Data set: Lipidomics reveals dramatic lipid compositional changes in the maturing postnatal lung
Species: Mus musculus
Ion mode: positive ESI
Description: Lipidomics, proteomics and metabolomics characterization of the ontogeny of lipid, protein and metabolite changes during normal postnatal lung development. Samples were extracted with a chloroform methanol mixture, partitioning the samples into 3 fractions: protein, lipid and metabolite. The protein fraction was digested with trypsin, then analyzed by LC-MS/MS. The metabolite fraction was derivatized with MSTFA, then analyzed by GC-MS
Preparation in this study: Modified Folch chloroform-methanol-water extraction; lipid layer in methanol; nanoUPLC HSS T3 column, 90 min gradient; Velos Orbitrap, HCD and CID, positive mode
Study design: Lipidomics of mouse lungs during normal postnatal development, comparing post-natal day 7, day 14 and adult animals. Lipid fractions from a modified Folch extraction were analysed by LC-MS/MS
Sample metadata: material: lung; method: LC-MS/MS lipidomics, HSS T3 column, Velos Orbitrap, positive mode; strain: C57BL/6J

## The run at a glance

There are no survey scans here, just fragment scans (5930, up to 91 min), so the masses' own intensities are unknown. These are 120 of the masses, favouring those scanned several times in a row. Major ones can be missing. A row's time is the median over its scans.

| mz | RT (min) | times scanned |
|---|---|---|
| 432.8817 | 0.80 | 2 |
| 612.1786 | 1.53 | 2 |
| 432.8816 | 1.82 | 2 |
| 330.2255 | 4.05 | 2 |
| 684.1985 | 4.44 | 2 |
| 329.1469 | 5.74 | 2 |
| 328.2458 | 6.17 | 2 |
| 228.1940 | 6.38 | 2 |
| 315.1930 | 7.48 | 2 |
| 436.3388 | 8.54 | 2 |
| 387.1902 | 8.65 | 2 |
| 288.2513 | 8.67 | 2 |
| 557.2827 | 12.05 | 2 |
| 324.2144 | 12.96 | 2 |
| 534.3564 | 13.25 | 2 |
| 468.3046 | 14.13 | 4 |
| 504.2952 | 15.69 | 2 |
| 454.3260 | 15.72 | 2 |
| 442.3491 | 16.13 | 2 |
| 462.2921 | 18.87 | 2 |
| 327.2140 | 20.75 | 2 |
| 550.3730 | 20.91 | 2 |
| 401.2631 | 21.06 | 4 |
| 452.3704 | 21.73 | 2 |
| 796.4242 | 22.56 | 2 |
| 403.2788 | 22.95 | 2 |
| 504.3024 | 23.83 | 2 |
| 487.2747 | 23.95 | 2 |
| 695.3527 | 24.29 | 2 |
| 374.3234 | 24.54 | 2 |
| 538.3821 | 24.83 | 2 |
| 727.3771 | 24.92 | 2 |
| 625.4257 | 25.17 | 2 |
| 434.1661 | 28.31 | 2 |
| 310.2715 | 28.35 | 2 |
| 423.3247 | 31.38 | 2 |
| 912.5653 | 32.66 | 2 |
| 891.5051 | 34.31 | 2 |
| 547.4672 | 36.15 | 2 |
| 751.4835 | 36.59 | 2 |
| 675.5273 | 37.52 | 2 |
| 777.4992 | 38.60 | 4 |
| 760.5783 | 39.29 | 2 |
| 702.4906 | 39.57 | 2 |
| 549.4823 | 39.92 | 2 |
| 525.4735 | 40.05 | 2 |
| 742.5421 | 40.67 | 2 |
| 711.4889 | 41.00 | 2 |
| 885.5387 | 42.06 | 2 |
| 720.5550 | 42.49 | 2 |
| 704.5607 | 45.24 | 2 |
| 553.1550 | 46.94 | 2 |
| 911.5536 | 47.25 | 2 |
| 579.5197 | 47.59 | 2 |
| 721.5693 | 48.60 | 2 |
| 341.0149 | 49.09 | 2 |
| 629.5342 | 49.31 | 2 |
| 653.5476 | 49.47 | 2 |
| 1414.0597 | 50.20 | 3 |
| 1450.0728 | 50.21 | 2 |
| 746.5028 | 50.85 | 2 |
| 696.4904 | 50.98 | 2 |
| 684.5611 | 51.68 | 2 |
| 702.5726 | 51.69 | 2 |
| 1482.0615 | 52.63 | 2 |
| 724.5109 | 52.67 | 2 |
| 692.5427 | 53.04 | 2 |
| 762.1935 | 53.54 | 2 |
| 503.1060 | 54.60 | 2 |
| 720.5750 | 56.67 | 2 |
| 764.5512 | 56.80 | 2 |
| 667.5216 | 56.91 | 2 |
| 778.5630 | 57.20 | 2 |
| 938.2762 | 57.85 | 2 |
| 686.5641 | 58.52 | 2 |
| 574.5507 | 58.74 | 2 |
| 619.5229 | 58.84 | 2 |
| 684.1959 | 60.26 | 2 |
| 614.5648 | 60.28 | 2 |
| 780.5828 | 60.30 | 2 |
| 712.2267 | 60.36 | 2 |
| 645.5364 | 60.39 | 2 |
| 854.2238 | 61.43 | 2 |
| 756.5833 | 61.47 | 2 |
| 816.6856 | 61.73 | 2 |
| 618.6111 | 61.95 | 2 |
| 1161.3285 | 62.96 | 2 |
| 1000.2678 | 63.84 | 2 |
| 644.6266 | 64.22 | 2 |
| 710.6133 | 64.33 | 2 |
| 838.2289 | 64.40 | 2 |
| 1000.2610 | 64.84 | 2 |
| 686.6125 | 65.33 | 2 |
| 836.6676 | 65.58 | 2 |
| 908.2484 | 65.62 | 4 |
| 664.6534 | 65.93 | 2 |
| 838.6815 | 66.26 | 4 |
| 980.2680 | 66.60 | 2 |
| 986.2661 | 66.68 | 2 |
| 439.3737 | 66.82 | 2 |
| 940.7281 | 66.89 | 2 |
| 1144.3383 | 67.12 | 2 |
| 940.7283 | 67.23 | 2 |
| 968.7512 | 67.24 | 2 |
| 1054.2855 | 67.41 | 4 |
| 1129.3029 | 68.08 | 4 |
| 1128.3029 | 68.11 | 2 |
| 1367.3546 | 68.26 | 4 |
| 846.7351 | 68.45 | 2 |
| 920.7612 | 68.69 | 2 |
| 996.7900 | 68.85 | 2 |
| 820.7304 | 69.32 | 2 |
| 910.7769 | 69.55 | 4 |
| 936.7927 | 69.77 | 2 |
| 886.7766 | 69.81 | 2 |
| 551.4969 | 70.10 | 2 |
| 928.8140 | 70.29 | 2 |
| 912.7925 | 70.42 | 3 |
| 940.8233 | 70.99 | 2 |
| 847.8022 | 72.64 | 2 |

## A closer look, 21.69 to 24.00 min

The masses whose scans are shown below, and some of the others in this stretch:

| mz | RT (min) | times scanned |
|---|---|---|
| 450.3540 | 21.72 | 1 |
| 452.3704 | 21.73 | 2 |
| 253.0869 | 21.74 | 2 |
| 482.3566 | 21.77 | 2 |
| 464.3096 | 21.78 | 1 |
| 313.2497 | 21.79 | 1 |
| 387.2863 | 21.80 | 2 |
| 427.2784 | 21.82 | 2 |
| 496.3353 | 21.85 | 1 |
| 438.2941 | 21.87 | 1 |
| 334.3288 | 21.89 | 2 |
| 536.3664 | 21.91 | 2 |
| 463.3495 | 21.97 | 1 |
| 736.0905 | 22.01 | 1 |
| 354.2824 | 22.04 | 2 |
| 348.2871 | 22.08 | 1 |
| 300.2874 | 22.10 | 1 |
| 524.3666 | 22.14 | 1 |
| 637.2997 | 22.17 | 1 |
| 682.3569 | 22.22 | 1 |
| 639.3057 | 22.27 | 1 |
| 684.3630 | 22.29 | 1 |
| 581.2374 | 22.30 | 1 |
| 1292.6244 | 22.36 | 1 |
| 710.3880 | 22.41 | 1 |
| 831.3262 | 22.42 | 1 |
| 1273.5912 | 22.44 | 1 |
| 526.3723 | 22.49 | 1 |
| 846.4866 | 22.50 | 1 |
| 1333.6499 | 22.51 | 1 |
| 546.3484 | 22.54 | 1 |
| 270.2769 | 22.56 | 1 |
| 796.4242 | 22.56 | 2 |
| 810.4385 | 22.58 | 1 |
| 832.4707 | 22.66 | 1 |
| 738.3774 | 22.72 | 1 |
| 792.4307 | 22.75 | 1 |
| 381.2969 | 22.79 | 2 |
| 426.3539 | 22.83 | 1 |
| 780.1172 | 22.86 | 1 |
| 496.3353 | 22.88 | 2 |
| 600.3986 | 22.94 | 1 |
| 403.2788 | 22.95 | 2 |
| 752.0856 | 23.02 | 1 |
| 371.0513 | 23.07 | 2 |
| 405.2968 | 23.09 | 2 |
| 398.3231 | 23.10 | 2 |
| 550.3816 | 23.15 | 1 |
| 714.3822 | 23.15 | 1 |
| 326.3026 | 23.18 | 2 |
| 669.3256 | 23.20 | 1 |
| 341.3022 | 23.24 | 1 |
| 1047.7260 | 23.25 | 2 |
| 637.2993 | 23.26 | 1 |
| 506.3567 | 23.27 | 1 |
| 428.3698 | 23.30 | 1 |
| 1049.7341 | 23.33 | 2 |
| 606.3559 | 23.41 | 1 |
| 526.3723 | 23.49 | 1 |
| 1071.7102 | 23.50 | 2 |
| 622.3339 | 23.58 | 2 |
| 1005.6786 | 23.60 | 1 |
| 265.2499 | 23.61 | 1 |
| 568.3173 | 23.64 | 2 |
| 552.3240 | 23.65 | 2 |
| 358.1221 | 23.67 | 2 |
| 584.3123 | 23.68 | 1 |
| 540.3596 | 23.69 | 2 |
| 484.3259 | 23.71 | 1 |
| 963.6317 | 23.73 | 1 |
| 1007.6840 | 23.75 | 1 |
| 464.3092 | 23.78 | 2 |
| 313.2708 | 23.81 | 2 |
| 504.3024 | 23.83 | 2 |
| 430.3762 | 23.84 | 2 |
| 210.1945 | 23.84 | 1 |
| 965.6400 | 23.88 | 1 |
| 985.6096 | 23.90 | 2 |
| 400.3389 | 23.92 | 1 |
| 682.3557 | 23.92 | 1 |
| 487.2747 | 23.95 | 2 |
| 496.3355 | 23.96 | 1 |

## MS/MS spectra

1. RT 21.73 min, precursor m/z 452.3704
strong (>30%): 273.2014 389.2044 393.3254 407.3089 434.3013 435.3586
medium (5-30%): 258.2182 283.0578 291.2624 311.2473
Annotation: The ion is C27H50NO4+. A better scan would help confirm this.

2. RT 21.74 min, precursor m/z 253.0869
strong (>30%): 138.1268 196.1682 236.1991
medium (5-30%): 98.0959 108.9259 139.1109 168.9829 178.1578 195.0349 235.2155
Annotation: Fragments with one fitting formula: 139.1109 C9H15O+. No confident formula. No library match.

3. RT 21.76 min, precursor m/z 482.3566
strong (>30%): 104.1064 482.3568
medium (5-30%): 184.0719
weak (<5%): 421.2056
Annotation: Probably LPC O-16:0, C24H52NO6P, as [M+H]+. Confidence 0.83.
Peaks:
- 104.1064 C5H14NO+
- 184.0719 C5H15NO4P+
- 482.3568 C24H53NO6P+ precursor

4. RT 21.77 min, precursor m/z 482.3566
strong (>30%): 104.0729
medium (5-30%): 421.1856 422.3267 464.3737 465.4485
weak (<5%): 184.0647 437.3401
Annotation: The ion is C24H53NO6P+. A better scan would help confirm this. Much of the strong signal is not assigned to this ion.

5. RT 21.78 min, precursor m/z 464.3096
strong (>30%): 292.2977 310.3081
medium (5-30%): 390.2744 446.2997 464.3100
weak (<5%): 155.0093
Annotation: LPE O-18:2, C23H46NO6P, [M+H]+ (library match). Double-bond position and branching are not determined. Class: ether lysophosphatidylethanolamine.
Peaks:
- 155.0093 C3H8O5P+
- 292.2977 C20H38N+ (C3H9O6P lost)
- 310.3081 C20H40NO+ (C3H7O5P lost)
- 390.2744 C20H41NO4P+ (C3H6O2 lost)
- 446.2997 C23H45NO5P+ (H2O lost)
- 464.3100 C23H47NO6P+ precursor

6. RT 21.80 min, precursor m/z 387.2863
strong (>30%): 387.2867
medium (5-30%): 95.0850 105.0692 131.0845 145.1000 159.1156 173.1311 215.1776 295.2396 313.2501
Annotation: A weak lead: MG 22:5, C25H40O4, [M+H-H2O]+. Confidence 0.53.
Peaks:
- 95.0850 C7H11+
- 105.0692 C8H9+
- 131.0845 C10H11+
- 145.1000 C11H13+
- 159.1156 C12H15+
- 173.1311 C13H17+
- 215.1776 C16H23+ (C9H16O3 lost)
- 295.2396 C22H31+ (C3H8O3 lost)
- 313.2501 C22H33O+ (C3H6O2 lost)
- 387.2867 C25H39O3+ precursor

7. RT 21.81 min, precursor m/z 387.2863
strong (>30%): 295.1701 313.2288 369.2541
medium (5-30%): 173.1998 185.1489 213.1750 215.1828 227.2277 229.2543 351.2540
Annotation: The ion is C25H39O3+. A better scan would help confirm this. Much of the strong signal is not assigned to this ion.

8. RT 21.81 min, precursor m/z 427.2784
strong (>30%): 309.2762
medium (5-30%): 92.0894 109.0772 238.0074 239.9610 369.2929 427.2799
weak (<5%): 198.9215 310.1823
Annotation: A weak lead: MG 22:5, C25H40O4, [M+Na]+. This ion alone may not settle the call. Confidence 0.64.
Peaks:
- 309.2762 C20H37O2+ (C5H3NaO2 lost)
- 427.2799 C25H40NaO4+ precursor

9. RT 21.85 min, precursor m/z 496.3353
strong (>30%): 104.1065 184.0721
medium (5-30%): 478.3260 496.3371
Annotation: Fragments are those of a lysophosphatidylcholine. Mass fits LPC 16:0, C24H50NO7P, as [M+H]+. Branching and the place of the chain on the backbone are not determined.
Peaks:
- 104.1065 C5H14NO+
- 184.0721 C5H15NO4P+
- 478.3260 C24H49NO6P+ (H2O lost)
- 496.3371 C24H51NO7P+ precursor

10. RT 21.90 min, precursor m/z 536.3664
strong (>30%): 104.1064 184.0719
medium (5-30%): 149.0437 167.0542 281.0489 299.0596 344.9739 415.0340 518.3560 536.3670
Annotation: lysophosphatidylcholine; LPC 19:1; C27H54NO7P; [M+H]+. Double-bond position and branching are not determined.
Peaks:
- 104.1064 C5H14NO+
- 184.0719 C5H15NO4P+
- 518.3560 C27H53NO6P+ (H2O lost)
- 536.3670 C27H55NO7P+ precursor

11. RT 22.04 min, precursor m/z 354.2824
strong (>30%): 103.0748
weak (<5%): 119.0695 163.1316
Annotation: Best ion formula, uncertain: C17H40NO6+. Confidence 0.68. Class: Organooxygen compounds.
Peaks:
- 103.0748 C5H11O2+
- 119.0695 C5H11O3+
- 163.1316 C8H19O3+ (C9H21NO3 lost)
Chance of each structure for C17H36O6 [M+NH4]+:
- CCCCOCCOCCOCOCCOCCOCCCC 0.31
- not listed 0.69

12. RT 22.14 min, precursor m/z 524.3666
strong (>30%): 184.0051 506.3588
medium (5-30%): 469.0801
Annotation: Precursor ion composition C26H55NO7P+; no structure assigned.
Peaks:
- 506.3588 C26H53NO6P+ (H2O lost)

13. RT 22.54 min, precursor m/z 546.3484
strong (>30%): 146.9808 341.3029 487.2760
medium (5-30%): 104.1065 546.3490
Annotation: Level 3: C26H54NO7P | [M+Na]+ | LPC 18:0 or isomer. Branching and the place of the chain on the backbone are not determined. Belongs to lysophosphatidylcholine.
Peaks:
- 104.1065 C5H14NO+
- 146.9808 C2H5NaO4P+
- 341.3029 C21H41O3+
- 487.2760 C23H45NaO7P+ (C3H9N lost)
- 546.3490 C26H54NNaO7P+ precursor

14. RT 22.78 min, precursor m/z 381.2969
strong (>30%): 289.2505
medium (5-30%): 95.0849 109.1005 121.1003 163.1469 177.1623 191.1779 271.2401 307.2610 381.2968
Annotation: Ion C23H41O4+, likely [M+H]+ of C23H40O4; structure open. Confidence 0.95. Class: Glycerolipids.
Peaks:
- 95.0849 C7H11+
- 109.1005 C8H13+
- 121.1003 C9H13+
- 163.1469 C12H19+
- 177.1623 C13H21+
- 191.1779 C14H23+ (C9H18O4 lost)
- 271.2401 C20H31+
- 289.2505 C20H33O+ (C3H8O3 lost)
- 307.2610 C20H35O2+ (C3H6O2 lost)
- 381.2968 C23H41O4+ precursor

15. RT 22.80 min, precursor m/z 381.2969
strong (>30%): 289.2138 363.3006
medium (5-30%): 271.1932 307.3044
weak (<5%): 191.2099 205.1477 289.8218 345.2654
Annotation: The ion is C23H41O4+. A better scan would help confirm this. Much of the strong signal is not assigned to this ion.

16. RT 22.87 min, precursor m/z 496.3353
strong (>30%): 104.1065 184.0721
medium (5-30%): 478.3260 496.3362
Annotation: [M+H]+ of LPC 16:0, C24H50NO7P (rule-based lipid annotation).
Peaks:
- 104.1065 C5H14NO+
- 184.0721 C5H15NO4P+
- 478.3260 C24H49NO6P+ (H2O lost)
- 496.3362 C24H51NO7P+ precursor

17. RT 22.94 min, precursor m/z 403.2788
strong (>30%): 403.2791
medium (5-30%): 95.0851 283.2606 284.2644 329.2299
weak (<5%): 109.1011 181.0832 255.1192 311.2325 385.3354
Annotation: Fragments with one fitting formula: 109.1011 C8H13+, 95.0851 C7H11+. No confident formula. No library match.

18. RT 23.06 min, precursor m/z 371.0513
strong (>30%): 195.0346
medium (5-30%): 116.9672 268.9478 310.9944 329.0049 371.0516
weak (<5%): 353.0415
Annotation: Reads as metal adduct ion. Confidence 0.78.

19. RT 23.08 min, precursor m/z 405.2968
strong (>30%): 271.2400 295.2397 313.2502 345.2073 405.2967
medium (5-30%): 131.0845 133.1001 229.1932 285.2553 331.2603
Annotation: Ion C25H41O4+, likely [M+H]+ of C25H40O4; structure open. Confidence 0.88.
Peaks:
- 131.0845 C10H11+
- 133.1001 C10H13+
- 229.1932 C17H25+ (C8H16O4 lost)
- 271.2400 C20H31+ (C5H10O4 lost)
- 285.2553 C21H33+ (C4H8O4 lost)
- 295.2397 C22H31+
- 313.2502 C22H33O+ (C3H8O3 lost)
- 331.2603 C22H35O2+ (C3H6O2 lost)
- 405.2967 C25H41O4+ precursor

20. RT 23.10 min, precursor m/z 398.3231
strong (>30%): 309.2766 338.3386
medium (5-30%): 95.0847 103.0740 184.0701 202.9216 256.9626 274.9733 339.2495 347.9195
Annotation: The ion is C23H44NO4+. Confidence 0.92.
Peaks:
- 95.0847 C7H11+
- 103.0740 C5H11O2+
- 309.2766 C20H37O2+ (C3H7NO2 lost)
- 339.2495 C20H35O4+ (C3H9N lost)

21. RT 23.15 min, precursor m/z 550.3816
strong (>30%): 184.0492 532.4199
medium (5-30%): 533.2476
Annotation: Best ion formula, uncertain: C28H57NO7P+. Much of the strong signal is not assigned to this ion.

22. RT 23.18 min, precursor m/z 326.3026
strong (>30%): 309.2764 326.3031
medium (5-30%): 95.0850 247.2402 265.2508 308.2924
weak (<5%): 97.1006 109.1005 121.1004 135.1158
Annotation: The ion is C20H40NO2+. Confidence 1.00. Class: Organonitrogen compounds.
Peaks:
- 95.0850 C7H11+
- 97.1006 C7H13+
- 109.1005 C8H13+
- 121.1004 C9H13+
- 135.1158 C10H15+
- 247.2402 C18H31+
- 265.2508 C18H33O+ (C2H7NO lost)
- 308.2924 C20H38NO+ (H2O lost)
- 309.2764 C20H37O2+ (NH3 lost)
- 326.3031 C20H40NO2+ precursor

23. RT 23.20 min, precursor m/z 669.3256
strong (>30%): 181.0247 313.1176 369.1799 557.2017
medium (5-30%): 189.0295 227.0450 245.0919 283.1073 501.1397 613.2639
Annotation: Neutral losses: C4H8 to 613.2639. Ranked ion formulas (unconfirmed): C41H46N2NaO5+, score 0.14. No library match.

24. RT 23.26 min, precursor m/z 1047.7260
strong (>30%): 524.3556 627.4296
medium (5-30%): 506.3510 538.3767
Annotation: The ion is C52H109N2O14P2+. A better scan would help confirm this. Much of the strong signal is not assigned to this ion.

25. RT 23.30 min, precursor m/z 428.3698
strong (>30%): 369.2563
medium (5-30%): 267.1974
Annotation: Best ion formula, uncertain: C25H50NO4+. A better scan would help confirm this. Much of the strong signal is not assigned to this ion.

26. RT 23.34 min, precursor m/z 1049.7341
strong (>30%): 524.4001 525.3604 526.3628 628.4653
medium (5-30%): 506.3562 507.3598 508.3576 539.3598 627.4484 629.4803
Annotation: Best ion formula, uncertain: C52H109N2O14P2+. The selected precursor is its M+2 isotope peak.

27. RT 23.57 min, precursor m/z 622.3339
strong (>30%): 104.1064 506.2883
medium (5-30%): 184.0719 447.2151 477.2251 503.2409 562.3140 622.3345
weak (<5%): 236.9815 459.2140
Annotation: Neutral losses: C2H4O2 to 562.3140. Fragments with one fitting formula: 104.1064 C5H14NO+. No confident formula. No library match.

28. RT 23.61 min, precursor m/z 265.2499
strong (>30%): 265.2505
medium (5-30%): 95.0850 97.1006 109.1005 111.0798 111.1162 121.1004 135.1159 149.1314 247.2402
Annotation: The ion is C18H33O+. Confidence 1.00. Class: Fatty Acyls.
Peaks:
- 95.0850 C7H11+ (C11H22O lost)
- 97.1006 C7H13+ (C11H20O lost)
- 109.1005 C8H13+ (C10H20O lost)
- 111.0798 C7H11O+ (C11H22 lost)
- 111.1162 C8H15+ (C10H18O lost)
- 121.1004 C9H13+ (C9H20O lost)
- 135.1159 C10H15+ (C8H18O lost)
- 149.1314 C11H17+ (C7H16O lost)
- 247.2402 C18H31+ (H2O lost)
- 265.2505 C18H33O+ precursor

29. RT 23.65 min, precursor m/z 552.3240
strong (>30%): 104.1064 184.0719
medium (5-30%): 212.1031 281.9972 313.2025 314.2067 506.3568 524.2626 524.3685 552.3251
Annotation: Fragments with one fitting formula: 104.1064 C5H14NO+. Ranked ion formulas (unconfirmed): C28H46N3O8+, score 0.22. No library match.

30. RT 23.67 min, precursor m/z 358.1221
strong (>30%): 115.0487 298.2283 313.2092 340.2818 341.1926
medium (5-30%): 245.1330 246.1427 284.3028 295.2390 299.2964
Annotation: Fragments with one fitting formula: 115.0487 C4H7N2O2+. No confident formula. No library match.

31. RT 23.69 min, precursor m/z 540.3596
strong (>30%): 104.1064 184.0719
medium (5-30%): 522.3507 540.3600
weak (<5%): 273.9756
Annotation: Ion C26H55NO8P+, likely [M+H]+ of C26H54NO8P; structure open. Confidence 0.88. Class: Glycerophospholipids.
Peaks:
- 104.1064 C5H14NO+
- 184.0719 C5H15NO4P+
- 522.3507 C26H53NO7P+ (H2O lost)
- 540.3600 C26H55NO8P+ precursor

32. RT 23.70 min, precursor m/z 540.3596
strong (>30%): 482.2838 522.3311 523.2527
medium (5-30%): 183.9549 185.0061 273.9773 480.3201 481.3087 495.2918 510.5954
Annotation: The ion is C26H55NO8P+. A better scan would help confirm this.

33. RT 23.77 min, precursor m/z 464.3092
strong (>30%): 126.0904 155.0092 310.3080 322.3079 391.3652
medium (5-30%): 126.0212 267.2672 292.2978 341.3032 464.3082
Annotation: The ion is C23H47NO6P+. Confidence 0.99. Class: Glycerophospholipids.
Peaks:
- 126.0904 C7H12NO+
- 155.0092 C3H8O5P+
- 267.2672 C18H35O+ (C5H12NO5P lost)
- 292.2978 C20H38N+ (C3H9O6P lost)
- 310.3080 C20H40NO+ (C3H7O5P lost)
- 322.3079 C21H40NO+ (C2H7O5P lost)
- 341.3032 C21H41O3+ (C2H6NO3P lost)
- 464.3082 C23H47NO6P+ precursor

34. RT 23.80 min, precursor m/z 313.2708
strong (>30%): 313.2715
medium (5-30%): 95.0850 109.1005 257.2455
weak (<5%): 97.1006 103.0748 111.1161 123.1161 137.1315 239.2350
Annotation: The ion is C19H37O3+. Confidence 1.00. Class: Glycerolipids.
Peaks:
- 95.0850 C7H11+
- 97.1006 C7H13+
- 103.0748 C5H11O2+
- 109.1005 C8H13+
- 111.1161 C8H15+
- 123.1161 C9H15+ (C10H22O3 lost)
- 137.1315 C10H17+ (C9H20O3 lost)
- 239.2350 C16H31O+ (C3H6O2 lost)
- 257.2455 C16H33O2+ (C3H4O lost)
- 313.2715 C19H37O3+ precursor

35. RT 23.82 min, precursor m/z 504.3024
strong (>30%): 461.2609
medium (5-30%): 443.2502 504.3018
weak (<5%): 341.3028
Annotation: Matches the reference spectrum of LPE 18:0: C23H48NO7P, ion [M+Na]+. Branching and the place of the chain on the backbone are not determined. Compound class: lysophosphatidylethanolamine.
Peaks:
- 341.3028 C21H41O3+ (C2H7NNaO4P lost)
- 443.2502 C21H41NaO6P+ (C2H7NO lost)
- 461.2609 C21H43NaO7P+ (C2H5N lost)
- 504.3018 C23H48NNaO7P+ precursor

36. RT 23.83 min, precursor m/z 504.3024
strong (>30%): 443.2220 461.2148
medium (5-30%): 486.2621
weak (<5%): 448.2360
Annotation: The ion is C23H48NNaO7P+. A better scan would help confirm this. Much of the strong signal is not assigned to this ion.

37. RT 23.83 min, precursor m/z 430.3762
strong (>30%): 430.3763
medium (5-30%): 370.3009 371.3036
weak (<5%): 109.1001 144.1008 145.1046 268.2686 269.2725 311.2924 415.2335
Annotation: Neutral losses: C3H9N to 371.3036. Fragments with one fitting formula: 144.1008 C7H14NO2+, 109.1001 C8H13+. No confident formula. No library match.

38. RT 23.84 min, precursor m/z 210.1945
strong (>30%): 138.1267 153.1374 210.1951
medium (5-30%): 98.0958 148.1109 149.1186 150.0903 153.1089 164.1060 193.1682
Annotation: Ion C12H24N3+, likely [M+H]+ of C12H23N3; structure open. Confidence 0.85.
Peaks:
- 98.0958 C6H12N+ (C6H12N2 lost)
- 138.1267 C9H16N+ (C3H8N2 lost)
- 149.1186 C10H15N+•
- 153.1374 C9H17N2+ (C3H7N lost)
- 193.1682 C12H21N2+ (NH3 lost)
- 210.1951 C12H24N3+ precursor

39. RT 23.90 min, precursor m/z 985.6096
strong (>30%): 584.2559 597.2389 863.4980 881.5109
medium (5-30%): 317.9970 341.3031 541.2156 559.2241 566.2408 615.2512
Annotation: Best ion formula, uncertain: C46H96N2NaO14P2+. Confidence 0.86. Class: Glycerophospholipids. This ion alone may not settle the call.
Peaks:
- 584.2559 C21H48NO13P2+

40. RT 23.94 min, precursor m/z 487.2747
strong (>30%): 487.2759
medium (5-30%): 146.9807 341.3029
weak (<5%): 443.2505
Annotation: Ion C23H45NaO7P+, likely [M+Na]+ of C23H45O7P; structure open. Confidence 0.90. Class: Glycerophospholipids.
Peaks:
- 146.9807 C2H5NaO4P+
- 341.3029 C21H41O3+ (C2H4NaO4P lost)
- 487.2759 C23H45NaO7P+ precursor
Chance of each structure for C23H45O7P [M+Na]+:
- CCCCCCCCCCCCCCCCCC(=O)OCC(O)COP1(=O)OCCO1 (in silico) 0.19
- not listed 0.81

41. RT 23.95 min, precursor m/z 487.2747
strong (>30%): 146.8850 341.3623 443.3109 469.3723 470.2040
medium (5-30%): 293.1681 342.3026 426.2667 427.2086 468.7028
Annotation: Best ion formula, uncertain: C23H45NaO7P+. A better scan would help confirm this.

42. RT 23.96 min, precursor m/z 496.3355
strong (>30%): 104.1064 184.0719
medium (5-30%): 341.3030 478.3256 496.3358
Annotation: [M+H]+ of LPC 16:0, C24H50NO7P (rule-based lipid annotation). Branching and the place of the chain on the backbone are not determined.
Peaks:
- 104.1064 C5H14NO+
- 184.0719 C5H15NO4P+
- 341.3030 C21H41O3+ (C3H10NO4P lost)
- 478.3256 C24H49NO6P+ (H2O lost)
- 496.3358 C24H51NO7P+ precursor

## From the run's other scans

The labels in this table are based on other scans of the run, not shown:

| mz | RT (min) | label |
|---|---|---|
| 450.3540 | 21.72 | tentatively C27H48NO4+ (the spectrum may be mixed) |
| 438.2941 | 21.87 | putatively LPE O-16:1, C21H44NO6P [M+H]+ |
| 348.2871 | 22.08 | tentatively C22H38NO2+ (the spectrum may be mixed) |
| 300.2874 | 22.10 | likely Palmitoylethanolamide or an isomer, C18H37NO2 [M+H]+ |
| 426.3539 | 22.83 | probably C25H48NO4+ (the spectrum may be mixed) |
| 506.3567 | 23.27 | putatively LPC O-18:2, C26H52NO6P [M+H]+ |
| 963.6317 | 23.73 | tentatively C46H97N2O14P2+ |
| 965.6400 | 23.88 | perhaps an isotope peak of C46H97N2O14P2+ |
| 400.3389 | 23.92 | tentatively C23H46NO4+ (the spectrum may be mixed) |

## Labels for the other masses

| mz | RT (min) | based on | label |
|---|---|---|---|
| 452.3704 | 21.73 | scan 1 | probably C27H50NO4+ |
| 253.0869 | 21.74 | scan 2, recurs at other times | unassigned (perhaps background, or a peak's tail) |
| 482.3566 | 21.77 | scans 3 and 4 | likely LPC O-16:0, C24H52NO6P [M+H]+ |
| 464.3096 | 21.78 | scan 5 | putatively LPE O-18:2, C23H46NO6P [M+H]+ |
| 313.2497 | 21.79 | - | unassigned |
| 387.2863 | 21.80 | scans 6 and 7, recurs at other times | tentatively MG 22:5, C25H40O4 [M+H-H2O]+ (perhaps background, or a peak's tail) |
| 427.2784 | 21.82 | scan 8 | tentatively MG 22:5, C25H40O4 [M+Na]+ |
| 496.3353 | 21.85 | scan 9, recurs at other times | LPC 16:0, C24H50NO7P [M+H]+ (perhaps background, or a peak's tail) |
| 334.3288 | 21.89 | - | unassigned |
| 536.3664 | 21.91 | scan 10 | LPC 19:1, C27H54NO7P [M+H]+ |
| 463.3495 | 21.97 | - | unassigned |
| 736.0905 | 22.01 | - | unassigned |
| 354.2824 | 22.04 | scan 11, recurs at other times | tentatively C17H40NO6+ (perhaps background, or a peak's tail) |
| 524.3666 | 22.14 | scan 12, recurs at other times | C26H55NO7P+ (perhaps background, or a peak's tail) |
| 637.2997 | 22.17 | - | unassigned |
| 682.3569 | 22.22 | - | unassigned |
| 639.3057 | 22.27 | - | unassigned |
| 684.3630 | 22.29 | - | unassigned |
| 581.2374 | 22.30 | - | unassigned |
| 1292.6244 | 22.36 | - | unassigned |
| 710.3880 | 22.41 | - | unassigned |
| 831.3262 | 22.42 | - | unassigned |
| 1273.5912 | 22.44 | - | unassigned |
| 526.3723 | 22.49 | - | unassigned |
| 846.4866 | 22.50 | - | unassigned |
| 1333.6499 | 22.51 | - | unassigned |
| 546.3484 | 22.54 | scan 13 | tentatively LPC 18:0 or an isomer, C26H54NO7P [M+Na]+ |
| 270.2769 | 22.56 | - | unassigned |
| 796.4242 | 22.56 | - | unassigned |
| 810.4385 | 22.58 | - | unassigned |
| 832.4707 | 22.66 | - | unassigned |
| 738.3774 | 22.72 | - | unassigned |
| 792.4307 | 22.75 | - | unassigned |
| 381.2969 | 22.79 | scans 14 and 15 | probably C23H40O4 [M+H]+ |
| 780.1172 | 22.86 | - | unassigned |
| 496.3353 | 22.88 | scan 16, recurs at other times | LPC 16:0, C24H50NO7P [M+H]+ (perhaps background, or a peak's tail) |
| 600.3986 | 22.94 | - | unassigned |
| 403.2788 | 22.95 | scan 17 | unassigned |
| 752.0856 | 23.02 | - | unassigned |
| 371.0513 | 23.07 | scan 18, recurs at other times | probably a metal adduct ion (perhaps background, or a peak's tail) |
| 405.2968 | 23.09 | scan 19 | probably C25H40O4 [M+H]+ |
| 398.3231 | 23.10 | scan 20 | C23H44NO4+ |
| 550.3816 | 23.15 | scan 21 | tentatively C28H57NO7P+ (the spectrum may be mixed) |
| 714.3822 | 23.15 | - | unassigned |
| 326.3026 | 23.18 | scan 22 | C20H40NO2+ |
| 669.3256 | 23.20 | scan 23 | unassigned |
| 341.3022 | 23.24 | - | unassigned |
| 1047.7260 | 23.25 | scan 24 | probably C52H109N2O14P2+ (the spectrum may be mixed) |
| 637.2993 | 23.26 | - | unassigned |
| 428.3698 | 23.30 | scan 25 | tentatively C25H50NO4+ (the spectrum may be mixed) |
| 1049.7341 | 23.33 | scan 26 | perhaps an isotope peak of C52H109N2O14P2+ |
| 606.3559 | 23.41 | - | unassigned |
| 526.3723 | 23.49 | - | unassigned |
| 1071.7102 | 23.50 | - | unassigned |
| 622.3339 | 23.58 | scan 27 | unassigned |
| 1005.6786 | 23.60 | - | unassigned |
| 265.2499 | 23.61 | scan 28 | C18H33O+ |
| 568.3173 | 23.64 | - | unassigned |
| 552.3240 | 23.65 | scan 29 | unassigned |
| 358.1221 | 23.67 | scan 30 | unassigned |
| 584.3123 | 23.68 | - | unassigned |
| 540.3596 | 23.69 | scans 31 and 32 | probably C26H54NO8P [M+H]+ |
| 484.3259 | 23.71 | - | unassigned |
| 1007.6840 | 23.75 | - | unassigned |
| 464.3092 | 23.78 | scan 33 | C23H47NO6P+ |
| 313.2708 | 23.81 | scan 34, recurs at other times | C19H37O3+ (perhaps background, or a peak's tail) |
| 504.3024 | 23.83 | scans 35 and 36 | putatively LPE 18:0, C23H48NO7P [M+Na]+ |
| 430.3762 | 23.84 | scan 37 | unassigned |
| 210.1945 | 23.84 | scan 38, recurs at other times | probably C12H23N3 [M+H]+ (perhaps background, or a peak's tail) |
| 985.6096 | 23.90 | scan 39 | tentatively C46H96N2NaO14P2+ |
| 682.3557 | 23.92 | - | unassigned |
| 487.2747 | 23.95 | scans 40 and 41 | probably C23H45O7P [M+Na]+ |
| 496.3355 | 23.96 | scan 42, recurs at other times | LPC 16:0, C24H50NO7P [M+H]+ (perhaps background, or a peak's tail) |